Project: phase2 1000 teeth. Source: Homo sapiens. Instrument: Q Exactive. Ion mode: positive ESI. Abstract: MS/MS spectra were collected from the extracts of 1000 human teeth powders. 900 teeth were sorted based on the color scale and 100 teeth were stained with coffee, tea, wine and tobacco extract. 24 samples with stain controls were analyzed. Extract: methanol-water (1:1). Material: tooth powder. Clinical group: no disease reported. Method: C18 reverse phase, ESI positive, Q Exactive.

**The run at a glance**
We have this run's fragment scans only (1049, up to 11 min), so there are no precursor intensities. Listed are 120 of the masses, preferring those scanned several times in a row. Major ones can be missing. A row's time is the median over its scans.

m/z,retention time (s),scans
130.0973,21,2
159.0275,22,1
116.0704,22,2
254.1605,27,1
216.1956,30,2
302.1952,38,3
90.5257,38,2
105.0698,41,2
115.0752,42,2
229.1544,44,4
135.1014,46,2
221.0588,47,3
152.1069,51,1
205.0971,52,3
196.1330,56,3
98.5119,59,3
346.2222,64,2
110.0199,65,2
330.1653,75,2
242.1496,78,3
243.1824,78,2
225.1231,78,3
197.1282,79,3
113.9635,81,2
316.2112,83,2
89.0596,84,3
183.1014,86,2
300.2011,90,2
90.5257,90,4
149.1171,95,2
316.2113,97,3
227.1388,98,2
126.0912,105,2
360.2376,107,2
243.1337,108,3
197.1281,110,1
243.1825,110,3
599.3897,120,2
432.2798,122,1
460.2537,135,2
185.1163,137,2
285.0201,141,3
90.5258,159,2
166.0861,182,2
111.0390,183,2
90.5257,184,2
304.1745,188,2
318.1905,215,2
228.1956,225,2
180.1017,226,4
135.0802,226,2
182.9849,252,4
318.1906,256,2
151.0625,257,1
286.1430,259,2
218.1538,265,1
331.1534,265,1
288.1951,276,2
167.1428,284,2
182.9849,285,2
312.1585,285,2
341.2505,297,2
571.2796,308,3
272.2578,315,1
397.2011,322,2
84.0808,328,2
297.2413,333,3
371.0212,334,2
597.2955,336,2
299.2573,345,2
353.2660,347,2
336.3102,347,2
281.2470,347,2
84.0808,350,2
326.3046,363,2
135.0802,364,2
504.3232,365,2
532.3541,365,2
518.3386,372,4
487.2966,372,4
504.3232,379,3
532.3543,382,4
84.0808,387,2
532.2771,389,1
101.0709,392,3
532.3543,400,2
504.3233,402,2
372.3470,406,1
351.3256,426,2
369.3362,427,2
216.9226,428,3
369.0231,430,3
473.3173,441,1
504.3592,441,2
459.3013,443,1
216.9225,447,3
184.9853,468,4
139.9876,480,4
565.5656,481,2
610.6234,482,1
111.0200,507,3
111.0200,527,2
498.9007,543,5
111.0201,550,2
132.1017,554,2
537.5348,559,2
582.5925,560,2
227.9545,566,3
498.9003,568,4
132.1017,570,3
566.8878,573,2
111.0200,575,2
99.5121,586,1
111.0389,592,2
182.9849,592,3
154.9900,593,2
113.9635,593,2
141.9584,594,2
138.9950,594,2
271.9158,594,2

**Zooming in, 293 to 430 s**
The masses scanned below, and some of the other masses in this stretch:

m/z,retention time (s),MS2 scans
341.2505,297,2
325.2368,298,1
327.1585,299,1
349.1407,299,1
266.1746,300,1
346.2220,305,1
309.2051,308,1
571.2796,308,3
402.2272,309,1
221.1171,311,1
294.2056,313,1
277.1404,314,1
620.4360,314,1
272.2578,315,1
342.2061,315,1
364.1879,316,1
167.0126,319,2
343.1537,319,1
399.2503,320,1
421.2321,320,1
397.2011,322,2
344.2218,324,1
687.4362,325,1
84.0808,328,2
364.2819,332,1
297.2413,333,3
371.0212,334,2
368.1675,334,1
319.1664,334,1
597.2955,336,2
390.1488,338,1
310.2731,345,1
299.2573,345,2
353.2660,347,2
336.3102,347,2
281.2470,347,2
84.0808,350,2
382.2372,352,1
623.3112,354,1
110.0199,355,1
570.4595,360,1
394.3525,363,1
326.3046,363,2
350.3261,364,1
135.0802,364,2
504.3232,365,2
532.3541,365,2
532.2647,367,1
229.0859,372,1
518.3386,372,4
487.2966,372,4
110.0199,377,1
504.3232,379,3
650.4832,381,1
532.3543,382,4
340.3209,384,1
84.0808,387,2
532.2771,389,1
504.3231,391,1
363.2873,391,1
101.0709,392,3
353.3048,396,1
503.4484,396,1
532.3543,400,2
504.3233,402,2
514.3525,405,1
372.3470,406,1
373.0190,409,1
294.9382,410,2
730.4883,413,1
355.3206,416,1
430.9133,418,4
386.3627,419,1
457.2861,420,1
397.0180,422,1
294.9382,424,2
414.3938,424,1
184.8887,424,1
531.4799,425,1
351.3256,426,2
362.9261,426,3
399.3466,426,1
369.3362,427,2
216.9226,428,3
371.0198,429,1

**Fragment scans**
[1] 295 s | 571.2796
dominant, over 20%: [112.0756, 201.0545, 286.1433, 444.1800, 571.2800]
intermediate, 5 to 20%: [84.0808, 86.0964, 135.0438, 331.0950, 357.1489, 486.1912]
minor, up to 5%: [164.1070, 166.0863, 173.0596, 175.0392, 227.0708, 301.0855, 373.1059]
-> C34H39N2O6+; most likely C34H38N2O6 as [M+H]+. No structure assigned. Confidence 0.96. Likely class: Benzodioxoles.
Assigned peaks: 84.0808: C5H10N+ | 86.0964: C5H12N+ | 112.0756: C6H10NO+ | 135.0438: C8H7O2+ | 166.0863: C9H12NO2+ | 201.0545: C12H9O3+ | 286.1433: C17H20NO3+ | 331.0950: C21H15O4+ | 357.1489: C24H21O3+ | 444.1800: C27H26NO5+ (C7H13NO lost) | 486.1912: C29H28NO6+ (C5H11N lost) | 571.2800: C34H39N2O6+ precursor
Ranked candidates for C34H38N2O6 [M+H]+: Pipercyclobutanamide A(rel), O=C(C=CC1C(C=Cc2ccc3c(c2)OCO3)C(C(=O)N2CCCCC2)C1c1ccc2c(c1)OCO2)N1CCCCC1, p=0.11 | O=C(C=CC1C(c2ccc3c(c2)OCO3)C=CC(C(=O)N2CCCCC2)C1c1ccc2c(c1)OCO2)N1CCCCC1, p=0.07 | O=C(C=CC1C(c2ccc3c(c2)OCO3)C(C=CC(=O)N2CCCCC2)C1c1ccc2c(c1)OCO2)N1CCCCC1, p=0.05 | O=C(C1C=CC(c2ccc3c(c2)OCO3)C(C=Cc2ccc3c(c2)OCO3)C1C(=O)N1CCCCC1)N1CCCCC1, p=0.04 | not listed, p=0.73

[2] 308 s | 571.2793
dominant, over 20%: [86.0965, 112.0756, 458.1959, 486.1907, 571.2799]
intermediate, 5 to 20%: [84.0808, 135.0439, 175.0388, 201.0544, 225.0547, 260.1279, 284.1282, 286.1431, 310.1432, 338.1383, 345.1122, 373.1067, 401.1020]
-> C34H39N2O6+; most likely C34H38N2O6 as [M+H]+. No structure assigned. Confidence 0.97. Likely class: Benzodioxoles.
Assigned peaks: 84.0808: C5H10N+ | 86.0965: C5H12N+ | 112.0756: C6H10NO+ | 135.0439: C8H7O2+ | 175.0388: C10H7O3+ | 201.0544: C12H9O3+ | 225.0547: C14H9O3+ | 260.1279: C15H18NO3+ | 284.1282: C17H18NO3+ | 286.1431: C17H20NO3+ | 310.1432: C19H20NO3+ | 338.1383: C20H20NO4+ | 345.1122: C22H17O4+ | 373.1067: C23H17O5+ (C11H22N2O lost) | 401.1020: C24H17O6+ (C10H22N2 lost) | 458.1959: C28H28NO5+ (C6H11NO lost) | 486.1907: C29H28NO6+ (C5H11N lost) | 571.2799: C34H39N2O6+ precursor
Ranked candidates for C34H38N2O6 [M+H]+: O=C(C1C=CC(c2ccc3c(c2)OCO3)C(C(=O)N2CCCCC2)C1C=Cc1ccc2c(c1)OCO2)N1CCCCC1, p=0.18 | Pipercyclobutanamide A(rel), O=C(C=CC1C(C=Cc2ccc3c(c2)OCO3)C(C(=O)N2CCCCC2)C1c1ccc2c(c1)OCO2)N1CCCCC1, p=0.09 | O=C(C1C=CC(c2ccc3c(c2)OCO3)C(C=Cc2ccc3c(c2)OCO3)C1C(=O)N1CCCCC1)N1CCCCC1, p=0.09 | O=C(C=CC1C(c2ccc3c(c2)OCO3)C=CC(C(=O)N2CCCCC2)C1c1ccc2c(c1)OCO2)N1CCCCC1, p=0.08 | O=C(C=CC1C(c2ccc3c(c2)OCO3)C(C=CC(=O)N2CCCCC2)C1c1ccc2c(c1)OCO2)N1CCCCC1, p=0.03 | not listed, p=0.53

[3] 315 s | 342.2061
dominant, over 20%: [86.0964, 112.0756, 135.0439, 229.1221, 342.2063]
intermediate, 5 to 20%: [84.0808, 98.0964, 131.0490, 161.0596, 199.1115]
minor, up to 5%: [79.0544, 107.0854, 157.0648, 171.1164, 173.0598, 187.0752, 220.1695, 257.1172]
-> [M+H]+, C21H27NO3, O=C(C=CCCCCC=Cc1ccc2c(c1)OCO2)N1CCCCC1, Pipernonaline [level 2] Regioisomers cannot be ruled out by MS2.
Assigned peaks: 79.0544: C6H7+ | 84.0808: C5H10N+ tetrahydropyridinium (piperidine type) | 86.0964: C5H12N+ (*N1CCCCC1) | 98.0964: C6H12N+ | 107.0854: C8H11+ | 112.0756: C6H10NO+ (*C(=O)N1CCCCC1) | 131.0490: C9H7O+ | 135.0439: C8H7O2+ | 157.0648: C11H9O+ (C10H19NO2 lost) | 161.0596: C10H9O2+ (*CC=Cc1ccc2c(c1)OCO2) | 171.1164: C13H15+ (C8H13NO3 lost) | 173.0598: C11H9O2+ (C10H19NO lost) | 187.0752: C12H11O2+ (C9H17NO lost) | 199.1115: C14H15O+ (C7H13NO2 lost) | 220.1695: C14H22NO+ (*C=CCCCCC=CC(=O)N1CCCCC1) | 229.1221: C15H17O2+ (*C=CCCCCC=Cc1ccc2c(c1)OCO2) | 257.1172: C16H17O3+ (*C(=O)C=CCCCCC=Cc1ccc2c(c1)OCO2) | 342.2063: C21H28NO3+ precursor

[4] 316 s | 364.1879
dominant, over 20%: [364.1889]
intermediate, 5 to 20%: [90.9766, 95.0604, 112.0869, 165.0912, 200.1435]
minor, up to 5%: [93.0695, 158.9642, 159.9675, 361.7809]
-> Appears at about the same time as scan 3, and the two masses fit one molecule, C21H27NO3, as [M+H]+ there and [M+Na]+ here. [M+Na]+ of C21H27NO3; best candidate, uncertain: Pipernonaline, O=C(C=CCCCCC=Cc1ccc2c(c1)OCO2)N1CCCCC1. This ion alone may not settle the call. Confidence 0.65.
Assigned peaks: 93.0695: C7H9+ | 165.0912: C10H13O2+ (C11H14NNaO lost) | 200.1435: C14H18N+ (C7H9NaO3 lost) | 364.1889: C21H27NNaO3+ precursor

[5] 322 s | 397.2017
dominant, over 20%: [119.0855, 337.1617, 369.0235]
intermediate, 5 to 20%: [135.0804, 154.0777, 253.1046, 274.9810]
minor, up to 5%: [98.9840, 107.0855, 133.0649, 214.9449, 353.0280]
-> Best ion formula, uncertain: C24H29O5+. A better scan would help confirm this. Confidence 0.81.
Assigned peaks: 107.0855: C8H11+ | 119.0855: C9H11+ | 135.0804: C9H11O+

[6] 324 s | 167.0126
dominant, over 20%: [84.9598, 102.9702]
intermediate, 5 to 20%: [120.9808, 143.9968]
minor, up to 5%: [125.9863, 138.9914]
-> Reads as inorganic or metal-containing ion. Confidence 0.80.

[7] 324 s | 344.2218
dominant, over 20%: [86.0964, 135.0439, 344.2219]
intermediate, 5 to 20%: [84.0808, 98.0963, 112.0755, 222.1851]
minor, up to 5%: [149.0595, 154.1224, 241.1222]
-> C21H29NO3, seen as [M+H]+. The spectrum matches Piperolein B, O=C(CCCCCCC=Cc1ccc2c(c1)OCO2)N1CCCCC1 (MSI level 2). (Organoheterocyclic compounds > Benzodioxoles).
Assigned peaks: 84.0808: C5H10N+ tetrahydropyridinium (piperidine type) | 86.0964: C5H12N+ (*N1CCCCC1) | 98.0963: C6H12N+ | 112.0755: C6H10NO+ (*C(=O)N1CCCCC1) | 135.0439: C8H7O2+ | 149.0595: C9H9O2+ (*C=Cc1ccc2c(c1)OCO2) | 154.1224: C9H16NO+ (*CCCC(=O)N1CCCCC1) | 222.1851: C14H24NO+ (*C=CCCCCCCC(=O)N1CCCCC1) | 241.1222: C16H17O2+ (C5H13NO lost) | 344.2219: C21H30NO3+ precursor

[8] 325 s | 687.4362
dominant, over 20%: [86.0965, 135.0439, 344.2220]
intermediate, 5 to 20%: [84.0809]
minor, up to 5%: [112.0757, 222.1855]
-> Appears at about the same time as scan 7, and together they fit one molecule, C21H29NO3, as [M+H]+ there and [2M+H]+ here. That would make the ion C42H59N2O6+.
Assigned peaks: 84.0809: C5H10N+ | 86.0965: C5H12N+ | 112.0757: C6H10NO+ | 135.0439: C8H7O2+ | 222.1855: C14H24NO+ | 344.2220: C21H30NO3+

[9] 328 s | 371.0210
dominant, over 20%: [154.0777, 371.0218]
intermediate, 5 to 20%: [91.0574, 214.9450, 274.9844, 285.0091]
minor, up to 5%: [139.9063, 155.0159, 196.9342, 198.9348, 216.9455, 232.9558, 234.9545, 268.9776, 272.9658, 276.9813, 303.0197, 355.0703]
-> Reads as inorganic or metal-containing ion. Confidence 0.80.

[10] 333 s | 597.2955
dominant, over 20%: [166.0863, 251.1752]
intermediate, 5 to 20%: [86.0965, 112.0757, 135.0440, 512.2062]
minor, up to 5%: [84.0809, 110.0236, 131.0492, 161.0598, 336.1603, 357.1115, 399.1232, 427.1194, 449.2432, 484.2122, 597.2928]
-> C36H41N2O6+; most likely C36H40N2O6 as [M+H]+. No structure assigned. Confidence 0.87. Likely class: Benzodioxoles.
Assigned peaks: 84.0809: C5H10N+ | 86.0965: C5H12N+ | 112.0757: C6H10NO+ | 135.0440: C8H7O2+ | 166.0863: C9H12NO2+ | 251.1752: C14H23N2O2+ | 512.2062: C31H30NO6+ (C5H11N lost) | 597.2928: C36H41N2O6+ precursor

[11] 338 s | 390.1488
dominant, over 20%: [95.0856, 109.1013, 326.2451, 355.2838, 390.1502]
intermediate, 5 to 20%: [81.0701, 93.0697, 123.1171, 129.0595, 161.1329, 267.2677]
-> C22H25NNaO2S+; most likely C22H25NO2S as [M+Na]+. No structure assigned. This ion alone may not settle the call. Confidence 0.75.
Assigned peaks: 81.0701: C6H9+ | 93.0697: C7H9+ | 95.0856: C7H11+ | 109.1013: C8H13+ | 123.1171: C9H15+ | 161.1329: C12H17+ | 390.1502: C22H25NNaO2S+ precursor

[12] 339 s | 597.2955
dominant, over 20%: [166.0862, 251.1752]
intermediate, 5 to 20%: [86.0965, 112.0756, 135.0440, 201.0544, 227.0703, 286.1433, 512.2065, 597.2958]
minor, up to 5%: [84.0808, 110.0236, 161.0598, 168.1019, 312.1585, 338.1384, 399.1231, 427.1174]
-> C36H41N2O6+; most likely C36H40N2O6 as [M+H]+. No structure assigned. Confidence 0.88.
Assigned peaks: 84.0808: C5H10N+ | 86.0965: C5H12N+ | 110.0236: C5H4NO2+ | 112.0756: C6H10NO+ | 135.0440: C8H7O2+ | 166.0862: C9H12NO2+ | 201.0544: C12H9O3+ | 227.0703: C14H11O3+ | 251.1752: C14H23N2O2+ | 286.1433: C17H20NO3+ | 312.1585: C19H22NO3+ | 512.2065: C31H30NO6+ (C5H11N lost) | 597.2958: C36H41N2O6+ precursor

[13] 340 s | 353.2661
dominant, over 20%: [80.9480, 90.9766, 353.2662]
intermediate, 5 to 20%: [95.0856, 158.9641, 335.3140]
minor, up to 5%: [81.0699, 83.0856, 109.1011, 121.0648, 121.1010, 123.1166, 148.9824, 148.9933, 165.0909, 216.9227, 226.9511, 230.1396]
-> Best ion formula, uncertain: C19H38NaO4+. This ion alone may not settle the call.

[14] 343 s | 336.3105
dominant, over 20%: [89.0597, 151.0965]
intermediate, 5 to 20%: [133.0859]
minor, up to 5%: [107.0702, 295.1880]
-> [M+NH4]+ of C18H38O4; probably Triethylene Glycol Monododecyl Ether, CCCCCCCCCCCCOCCOCCOCCO or a near isomer. Confidence 0.78.
Assigned peaks: 107.0702: C4H11O3+ | 151.0965: C6H15O4+ (C12H27N lost)

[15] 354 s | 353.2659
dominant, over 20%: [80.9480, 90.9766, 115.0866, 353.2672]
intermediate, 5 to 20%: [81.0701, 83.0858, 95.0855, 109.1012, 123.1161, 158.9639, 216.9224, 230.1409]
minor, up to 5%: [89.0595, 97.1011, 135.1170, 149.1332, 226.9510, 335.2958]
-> By mass alone: 135.1170 C10H15+, 115.0866 C5H11N2O+, 109.1012 C8H13+, 97.1011 C7H13+, 95.0855 C7H11+, 89.0595 C4H9O2+, 83.0858 C6H11+, 81.0701 C6H9+. Formula: undetermined. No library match.

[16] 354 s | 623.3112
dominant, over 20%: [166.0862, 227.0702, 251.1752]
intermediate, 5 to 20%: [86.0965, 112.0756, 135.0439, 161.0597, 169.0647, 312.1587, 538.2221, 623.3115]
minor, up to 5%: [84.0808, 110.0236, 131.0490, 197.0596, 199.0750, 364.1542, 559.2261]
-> Likely O=C(C1C(C=CC=Cc2ccc3c(c2)OCO3)C(C=CC=Cc2ccc3c(c2)OCO3)C1C(=O)N1CCCCC1)N1CCCCC1 (C38H42N2O6, [M+H]+). Confidence 0.73. Likely class: Benzodioxoles.
Assigned peaks: 84.0808: C5H10N+ tetrahydropyridinium (piperidine type) | 86.0965: C5H12N+ (*N1CCCCC1) | 110.0236: C5H4NO2+ | 112.0756: C6H10NO+ (*C(=O)N1CCCCC1) | 135.0439: C8H7O2+ | 161.0597: C10H9O2+ | 166.0862: C9H12NO2+ | 169.0647: C12H9O+ | 199.0750: C13H11O2+ | 227.0702: C14H11O3+ | 251.1752: C14H23N2O2+ | 312.1587: C19H22NO3+ | 538.2221: C33H32NO6+ (C5H11N lost) | 623.3115: C38H43N2O6+ precursor
Ranked candidates for C38H42N2O6 [M+H]+: O=C(C1C(C=CC=Cc2ccc3c(c2)OCO3)C(C=CC=Cc2ccc3c(c2)OCO3)C1C(=O)N1CCCCC1)N1CCCCC1, p=0.73 | not listed, p=0.27

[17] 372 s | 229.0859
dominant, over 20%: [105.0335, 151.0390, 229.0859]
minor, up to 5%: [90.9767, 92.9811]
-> [M+H]+ of C14H12O3; a weak lead is oxybenzone, COc1ccc(C(=O)c2ccccc2)c(O)c1 or something close to it. Confidence 0.52.
Assigned peaks: 105.0335: C7H5O+ (C7H8O2 lost) | 151.0390: C8H7O3+ (C6H6 lost) | 229.0859: C14H13O3+ precursor
Ranked candidates for C14H12O3 [M+H]+: oxybenzone, COc1ccc(C(=O)c2ccccc2)c(O)c1, p=0.48 | (2-hydroxy-5-methoxyphenyl)-phenylmethanone, COc1ccc(O)c(C(=O)c2ccccc2)c1, p=0.07 | (4-hydroxy-3-methoxyphenyl)-phenylmethanone, COc1cc(C(=O)c2ccccc2)ccc1O, p=0.06 | not listed, p=0.39

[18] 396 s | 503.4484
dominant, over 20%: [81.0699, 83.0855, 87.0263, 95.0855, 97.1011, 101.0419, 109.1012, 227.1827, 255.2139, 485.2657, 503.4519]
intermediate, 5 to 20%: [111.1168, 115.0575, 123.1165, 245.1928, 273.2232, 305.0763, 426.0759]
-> By mass alone: 123.1165 C9H15+, 111.1168 C8H15+, 109.1012 C8H13+, 97.1011 C7H13+, 95.0855 C7H11+, 83.0855 C6H11+, 81.0699 C6H9+. Candidate ion formulas, none certain: C30H63O3S+, score 0.34. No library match.

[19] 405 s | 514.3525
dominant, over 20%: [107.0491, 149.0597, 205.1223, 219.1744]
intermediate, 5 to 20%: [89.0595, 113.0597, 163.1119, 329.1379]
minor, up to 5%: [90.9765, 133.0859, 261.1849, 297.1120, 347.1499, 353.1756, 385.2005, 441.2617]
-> C31H48NO5+; most likely C31H44O5 as [M+NH4]+. No structure assigned. Confidence 0.88.
Assigned peaks: 107.0491: C7H7O+ | 113.0597: C6H9O2+ | 149.0597: C9H9O2+ | 163.1119: C11H15O+ | 205.1223: C13H17O2+ | 219.1744: C15H23O+ | 261.1849: C17H25O2+ | 329.1379: C19H21O5+ (C12H27N lost)
Ranked candidates for C31H44O5 [M+NH4]+: Cc1cc(CCC(=O)O)cc(C(C)(C)C)c1OC(=O)CCc1cc(C(C)(C)C)c(O)c(C(C)(C)C)c1, p=0.15 | not listed, p=0.85

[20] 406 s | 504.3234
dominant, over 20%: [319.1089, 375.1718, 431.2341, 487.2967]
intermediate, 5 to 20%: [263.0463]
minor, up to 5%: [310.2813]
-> [M+NH4]+ of C29H43O4P; best candidate, uncertain: CC(C)(C)c1cc2c(c(C(C)(C)C)c1)OP(=O)(O)Oc1c(cc(C(C)(C)C)cc1C(C)(C)C)C2. Confidence 0.63.
Assigned peaks: 263.0463: C13H12O4P+ | 319.1089: C17H20O4P+ (C12H27N lost) | 375.1718: C21H28O4P+ (C8H19N lost) | 431.2341: C25H36O4P+ (C4H11N lost) | 487.2967: C29H44O4P+ (NH3 lost)
Ranked candidates for C29H43O4P [M+NH4]+: CC(C)(C)c1cc2c(c(C(C)(C)C)c1)OP(=O)(O)Oc1c(cc(C(C)(C)C)cc1C(C)(C)C)C2, p=0.63 | not listed, p=0.37

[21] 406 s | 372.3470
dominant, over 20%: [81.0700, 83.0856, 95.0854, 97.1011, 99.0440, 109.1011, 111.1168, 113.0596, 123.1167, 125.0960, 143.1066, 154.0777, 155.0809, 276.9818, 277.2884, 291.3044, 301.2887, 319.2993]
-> Best ion formula, uncertain: C22H46NO3+. Confidence 0.87.
Assigned peaks: 81.0700: C6H9+ | 83.0856: C6H11+ | 95.0854: C7H11+ | 97.1011: C7H13+ | 99.0440: C5H7O2+ | 109.1011: C8H13+ | 111.1168: C8H15+ | 113.0596: C6H9O2+ | 123.1167: C9H15+ | 125.0960: C8H13O+ | 143.1066: C8H15O2+ | 277.2884: C20H37+ | 291.3044: C21H39+ | 301.2887: C22H37+ | 319.2993: C22H39O+ (2 H2O + NH3 lost)

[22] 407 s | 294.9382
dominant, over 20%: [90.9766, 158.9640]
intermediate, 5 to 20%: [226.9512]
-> Reads as salt cluster ion. Confidence 0.80.

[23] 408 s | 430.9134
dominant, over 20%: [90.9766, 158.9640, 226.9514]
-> Reads as salt cluster ion. Confidence 0.84.

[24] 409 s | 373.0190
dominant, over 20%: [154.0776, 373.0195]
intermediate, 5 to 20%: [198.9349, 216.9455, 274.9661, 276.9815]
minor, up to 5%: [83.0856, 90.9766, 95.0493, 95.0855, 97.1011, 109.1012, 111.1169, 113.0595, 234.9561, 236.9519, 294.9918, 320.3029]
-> Reads as inorganic or metal-containing ion. Confidence 0.80.

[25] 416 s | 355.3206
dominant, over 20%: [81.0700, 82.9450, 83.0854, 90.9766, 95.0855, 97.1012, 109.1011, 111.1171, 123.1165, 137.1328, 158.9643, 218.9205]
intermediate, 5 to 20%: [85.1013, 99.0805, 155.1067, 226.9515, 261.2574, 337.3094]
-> C22H43O3+; most likely C22H42O3 as [M+H]+. No structure assigned. Confidence 0.76.
Assigned peaks: 81.0700: C6H9+ | 83.0854: C6H11+ | 85.1013: C6H13+ | 95.0855: C7H11+ | 97.1012: C7H13+ | 99.0805: C6H11O+ | 109.1011: C8H13+ | 111.1171: C8H15+ | 123.1165: C9H15+ | 137.1328: C10H17+ | 155.1067: C9H15O2+ | 261.2574: C19H33+ | 337.3094: C22H41O2+ (H2O lost)

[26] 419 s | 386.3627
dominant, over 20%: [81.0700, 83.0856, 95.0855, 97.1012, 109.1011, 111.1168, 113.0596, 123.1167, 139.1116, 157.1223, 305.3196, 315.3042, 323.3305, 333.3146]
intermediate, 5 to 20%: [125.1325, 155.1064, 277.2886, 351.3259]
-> C23H48NO3+; most likely C23H44O3 as [M+NH4]+. No structure assigned. Confidence 0.88.
Assigned peaks: 81.0700: C6H9+ | 83.0856: C6H11+ | 95.0855: C7H11+ | 97.1012: C7H13+ | 109.1011: C8H13+ | 111.1168: C8H15+ | 113.0596: C6H9O2+ | 123.1167: C9H15+ | 125.1325: C9H17+ | 139.1116: C9H15O+ | 155.1064: C9H15O2+ | 157.1223: C9H17O2+ | 277.2886: C20H37+ | 305.3196: C22H41+ | 315.3042: C23H39+ | 323.3305: C22H43O+ (CH5NO2 lost) | 333.3146: C23H41O+ (2 H2O + NH3 lost) | 351.3259: C23H43O2+ (H2O + NH3 lost)

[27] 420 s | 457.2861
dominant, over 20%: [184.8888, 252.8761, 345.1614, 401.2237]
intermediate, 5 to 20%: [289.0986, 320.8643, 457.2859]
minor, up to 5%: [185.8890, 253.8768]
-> Best ion formula, uncertain: C28H42O3P+. A better scan would help confirm this. Confidence 0.69.
Assigned peaks: 289.0986: C16H18O3P+ (C12H24 lost) | 345.1614: C20H26O3P+ (C8H16 lost) | 401.2237: C24H34O3P+ (C4H8 lost) | 457.2859: C28H42O3P+ precursor
Ranked candidates for C28H41O3P [M+H]+: CC(C)(C)c1cc(C(C)(C)C)c2op(O)oc3c(C(C)(C)C)cc(C(C)(C)C)cc3c2c1, p=0.17 | not listed, p=0.83

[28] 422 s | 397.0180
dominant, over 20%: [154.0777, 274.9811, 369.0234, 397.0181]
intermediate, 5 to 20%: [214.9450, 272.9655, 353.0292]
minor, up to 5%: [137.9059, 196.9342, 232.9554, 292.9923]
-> Mass differences fit CO to 369.0234, CO2 to 353.0292. Candidate ion formulas, none certain: C19H14BrN2O3+, score 0.31. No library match.

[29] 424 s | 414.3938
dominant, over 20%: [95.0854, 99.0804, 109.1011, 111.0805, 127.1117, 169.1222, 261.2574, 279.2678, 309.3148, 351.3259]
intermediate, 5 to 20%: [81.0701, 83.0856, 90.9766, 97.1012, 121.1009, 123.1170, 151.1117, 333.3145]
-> C25H52NO3+; most likely C25H48O3 as [M+NH4]+. No structure assigned. Confidence 0.78.
Assigned peaks: 81.0701: C6H9+ | 83.0856: C6H11+ | 95.0854: C7H11+ | 97.1012: C7H13+ | 99.0804: C6H11O+ | 109.1011: C8H13+ | 111.0805: C7H11O+ | 121.1009: C9H13+ | 123.1170: C9H15+ | 127.1117: C8H15O+ | 151.1117: C10H15O+ | 169.1222: C10H17O2+ | 309.3148: C21H41O+ (C4H11NO2 lost) | 333.3145: C23H41O+ | 351.3259: C23H43O2+

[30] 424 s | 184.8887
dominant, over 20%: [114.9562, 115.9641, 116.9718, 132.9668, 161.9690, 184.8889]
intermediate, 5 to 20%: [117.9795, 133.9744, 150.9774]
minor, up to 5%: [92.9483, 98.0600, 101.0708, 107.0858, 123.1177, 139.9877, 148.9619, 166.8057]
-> Reads as inorganic or metal-containing ion. Confidence 0.80.

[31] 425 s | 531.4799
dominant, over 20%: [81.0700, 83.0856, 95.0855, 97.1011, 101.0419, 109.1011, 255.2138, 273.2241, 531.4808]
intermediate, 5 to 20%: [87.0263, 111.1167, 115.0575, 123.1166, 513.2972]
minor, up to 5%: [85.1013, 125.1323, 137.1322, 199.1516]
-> Candidate ion formulas, none certain: C32H67O3S+, score 0.54. Top candidate: [M+H]+ of C32H66O3S. Assuming C32H67O3S+: peaks explained: 273.2241 C16H33OS+, 255.2138 C16H31S+, 137.1322 C10H17+, 123.1166 C9H15+, 115.0575 C6H11S+, 111.1167 C8H15+, 109.1011 C8H13+, 101.0419 C5H9S+, 97.1011 C7H13+, 95.0855 C7H11+, 87.0263 C4H7S+, 85.1013 C6H13+, 83.0856 C6H11+, 81.0700 C6H9+. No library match.

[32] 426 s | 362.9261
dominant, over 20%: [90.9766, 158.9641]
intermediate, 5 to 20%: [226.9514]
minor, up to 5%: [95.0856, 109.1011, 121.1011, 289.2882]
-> Reads as salt cluster ion. Confidence 0.80.

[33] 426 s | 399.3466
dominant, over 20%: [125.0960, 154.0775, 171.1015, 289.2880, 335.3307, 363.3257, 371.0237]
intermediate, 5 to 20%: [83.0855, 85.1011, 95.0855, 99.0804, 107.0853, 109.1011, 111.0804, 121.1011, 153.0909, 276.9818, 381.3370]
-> C24H47O4+; most likely C24H46O4 as [M+H]+. No structure assigned. Confidence 0.92.
Assigned peaks: 83.0855: C6H11+ | 85.1011: C6H13+ | 95.0855: C7H11+ | 99.0804: C6H11O+ | 107.0853: C8H11+ | 109.1011: C8H13+ | 111.0804: C7H11O+ | 121.1011: C9H13+ | 125.0960: C8H13O+ | 153.0909: C9H13O2+ | 171.1015: C9H15O3+ | 289.2880: C21H37+ | 335.3307: C23H43O+ (CH2O2 + H2O lost) | 363.3257: C24H43O2+ (2 H2O lost) | 381.3370: C24H45O3+ (H2O lost)

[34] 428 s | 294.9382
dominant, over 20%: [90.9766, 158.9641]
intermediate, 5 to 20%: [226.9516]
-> Reads as salt cluster ion. Confidence 0.80.

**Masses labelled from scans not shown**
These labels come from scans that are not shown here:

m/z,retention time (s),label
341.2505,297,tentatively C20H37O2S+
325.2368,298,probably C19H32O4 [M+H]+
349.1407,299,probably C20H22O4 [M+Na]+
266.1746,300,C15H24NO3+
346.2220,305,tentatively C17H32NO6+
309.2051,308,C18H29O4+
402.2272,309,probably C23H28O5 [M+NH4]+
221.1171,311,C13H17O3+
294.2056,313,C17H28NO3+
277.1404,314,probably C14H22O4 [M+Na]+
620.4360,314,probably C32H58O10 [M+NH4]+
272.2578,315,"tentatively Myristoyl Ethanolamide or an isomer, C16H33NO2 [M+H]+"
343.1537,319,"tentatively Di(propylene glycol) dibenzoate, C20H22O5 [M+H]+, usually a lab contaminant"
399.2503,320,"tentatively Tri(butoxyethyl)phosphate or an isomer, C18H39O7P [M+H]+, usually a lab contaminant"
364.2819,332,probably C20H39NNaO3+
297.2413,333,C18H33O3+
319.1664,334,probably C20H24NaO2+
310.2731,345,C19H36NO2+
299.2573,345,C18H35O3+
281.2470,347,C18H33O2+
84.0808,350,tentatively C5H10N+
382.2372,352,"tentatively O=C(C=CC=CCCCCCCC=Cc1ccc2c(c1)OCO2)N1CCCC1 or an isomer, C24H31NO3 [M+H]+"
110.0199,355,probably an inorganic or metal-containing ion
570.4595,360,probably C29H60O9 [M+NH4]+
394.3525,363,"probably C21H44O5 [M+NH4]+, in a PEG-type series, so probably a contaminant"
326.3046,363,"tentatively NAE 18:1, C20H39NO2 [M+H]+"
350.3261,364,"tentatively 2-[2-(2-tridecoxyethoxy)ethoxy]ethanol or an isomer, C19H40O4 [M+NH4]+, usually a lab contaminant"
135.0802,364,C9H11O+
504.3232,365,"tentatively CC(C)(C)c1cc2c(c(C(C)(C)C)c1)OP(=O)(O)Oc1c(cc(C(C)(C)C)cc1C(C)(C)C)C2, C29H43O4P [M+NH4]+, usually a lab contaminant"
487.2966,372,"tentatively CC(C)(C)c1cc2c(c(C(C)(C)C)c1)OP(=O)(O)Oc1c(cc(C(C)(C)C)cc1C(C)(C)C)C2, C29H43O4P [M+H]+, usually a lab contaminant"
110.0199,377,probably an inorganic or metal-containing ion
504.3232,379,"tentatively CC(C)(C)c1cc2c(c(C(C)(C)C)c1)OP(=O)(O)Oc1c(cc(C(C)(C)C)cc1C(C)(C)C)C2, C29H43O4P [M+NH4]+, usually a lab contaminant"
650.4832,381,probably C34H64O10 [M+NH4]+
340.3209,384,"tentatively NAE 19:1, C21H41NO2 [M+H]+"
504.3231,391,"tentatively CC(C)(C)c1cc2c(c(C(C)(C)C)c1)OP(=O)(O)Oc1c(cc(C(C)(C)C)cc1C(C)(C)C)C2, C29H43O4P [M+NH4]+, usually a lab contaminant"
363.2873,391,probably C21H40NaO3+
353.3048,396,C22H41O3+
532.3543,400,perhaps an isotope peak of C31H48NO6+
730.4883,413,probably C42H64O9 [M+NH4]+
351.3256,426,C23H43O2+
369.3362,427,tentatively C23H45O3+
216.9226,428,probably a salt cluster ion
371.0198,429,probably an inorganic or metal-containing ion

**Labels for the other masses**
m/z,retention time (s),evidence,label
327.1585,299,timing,probably [M+H]+ of the molecule that gives 349.1407 (C20H22O4)
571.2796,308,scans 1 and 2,probably C34H38N2O6 [M+H]+
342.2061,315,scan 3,"putatively Pipernonaline, C21H27NO3 [M+H]+"
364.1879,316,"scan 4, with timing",probably [M+Na]+ of the molecule that gives 342.2061 (putatively Pipernonaline)
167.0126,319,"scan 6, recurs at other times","probably an inorganic or metal-containing ion (perhaps background, or a peak's tail)"
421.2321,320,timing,"probably [M+Na]+ of the molecule that gives 399.2503 (tentatively Tri(butoxyethyl)phosphate or an isomer), usually a lab contaminant"
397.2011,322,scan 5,tentatively C24H29O5+
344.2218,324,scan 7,"putatively Piperolein B, C21H29NO3 [M+H]+"
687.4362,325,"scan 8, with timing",probably [2M+H]+ of the molecule that gives 344.2218 (putatively Piperolein B)
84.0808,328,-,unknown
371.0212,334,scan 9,probably an inorganic or metal-containing ion
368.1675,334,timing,probably [M+H]+ of the molecule that gives 390.1488 (C22H25NO2S)
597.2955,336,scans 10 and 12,probably C36H40N2O6 [M+H]+
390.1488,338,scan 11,probably C22H25NO2S [M+Na]+
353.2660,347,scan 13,tentatively C19H38NaO4+
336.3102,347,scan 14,"likely Triethylene Glycol Monododecyl Ether or an isomer, C18H38O4 [M+NH4]+, usually a lab contaminant"
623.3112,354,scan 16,"likely O=C(C1C(C=CC=Cc2ccc3c(c2)OCO3)C(C=CC=Cc2ccc3c(c2)OCO3)C1C(=O)N1CCCCC1)N1CCCCC1, C38H42N2O6 [M+H]+"
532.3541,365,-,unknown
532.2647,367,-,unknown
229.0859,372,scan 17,"tentatively oxybenzone or an isomer, C14H12O3 [M+H]+"
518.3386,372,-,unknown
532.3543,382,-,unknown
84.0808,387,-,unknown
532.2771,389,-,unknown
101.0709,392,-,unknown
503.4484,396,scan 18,unknown
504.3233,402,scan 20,"tentatively CC(C)(C)c1cc2c(c(C(C)(C)C)c1)OP(=O)(O)Oc1c(cc(C(C)(C)C)cc1C(C)(C)C)C2, C29H43O4P [M+NH4]+, usually a lab contaminant"
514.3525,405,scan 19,probably C31H44O5 [M+NH4]+
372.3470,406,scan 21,tentatively C22H46NO3+
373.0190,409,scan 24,probably an inorganic or metal-containing ion
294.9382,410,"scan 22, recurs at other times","probably a salt cluster ion (perhaps background, or a peak's tail)"
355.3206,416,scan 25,probably C22H42O3 [M+H]+
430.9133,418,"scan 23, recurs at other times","probably a salt cluster ion (perhaps background, or a peak's tail)"
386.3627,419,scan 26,probably C23H44O3 [M+NH4]+
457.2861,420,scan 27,tentatively C28H42O3P+
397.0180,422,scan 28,unknown
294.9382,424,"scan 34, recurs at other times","probably a salt cluster ion (perhaps background, or a peak's tail)"
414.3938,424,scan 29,probably C25H48O3 [M+NH4]+
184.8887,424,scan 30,probably an inorganic or metal-containing ion
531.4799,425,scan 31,unknown
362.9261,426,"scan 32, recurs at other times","probably a salt cluster ion (perhaps background, or a peak's tail)"
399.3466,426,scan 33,probably C24H46O4 [M+H]+

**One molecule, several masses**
- At 299 s, 2 masses probably come from one molecule, C20H22O4: 349.1407 [M+Na]+ and 327.1585 [M+H]+.
- At 315 s, 2 masses probably come from one molecule, putatively Pipernonaline (C21H27NO3): 342.2061 [M+H]+ and 364.1879 [M+Na]+.
- At 320 s, 2 masses probably come from one molecule, tentatively Tri(butoxyethyl)phosphate or an isomer (C18H39O7P), usually a lab contaminant: 399.2503 [M+H]+ and 421.2321 [M+Na]+.
- At 324 s, 2 masses probably come from one molecule, putatively Piperolein B (C21H29NO3): 344.2218 [M+H]+ and 687.4362 [2M+H]+.
- At 338 s, 2 masses probably come from one molecule, C22H25NO2S: 390.1488 [M+Na]+ and 368.1675 [M+H]+.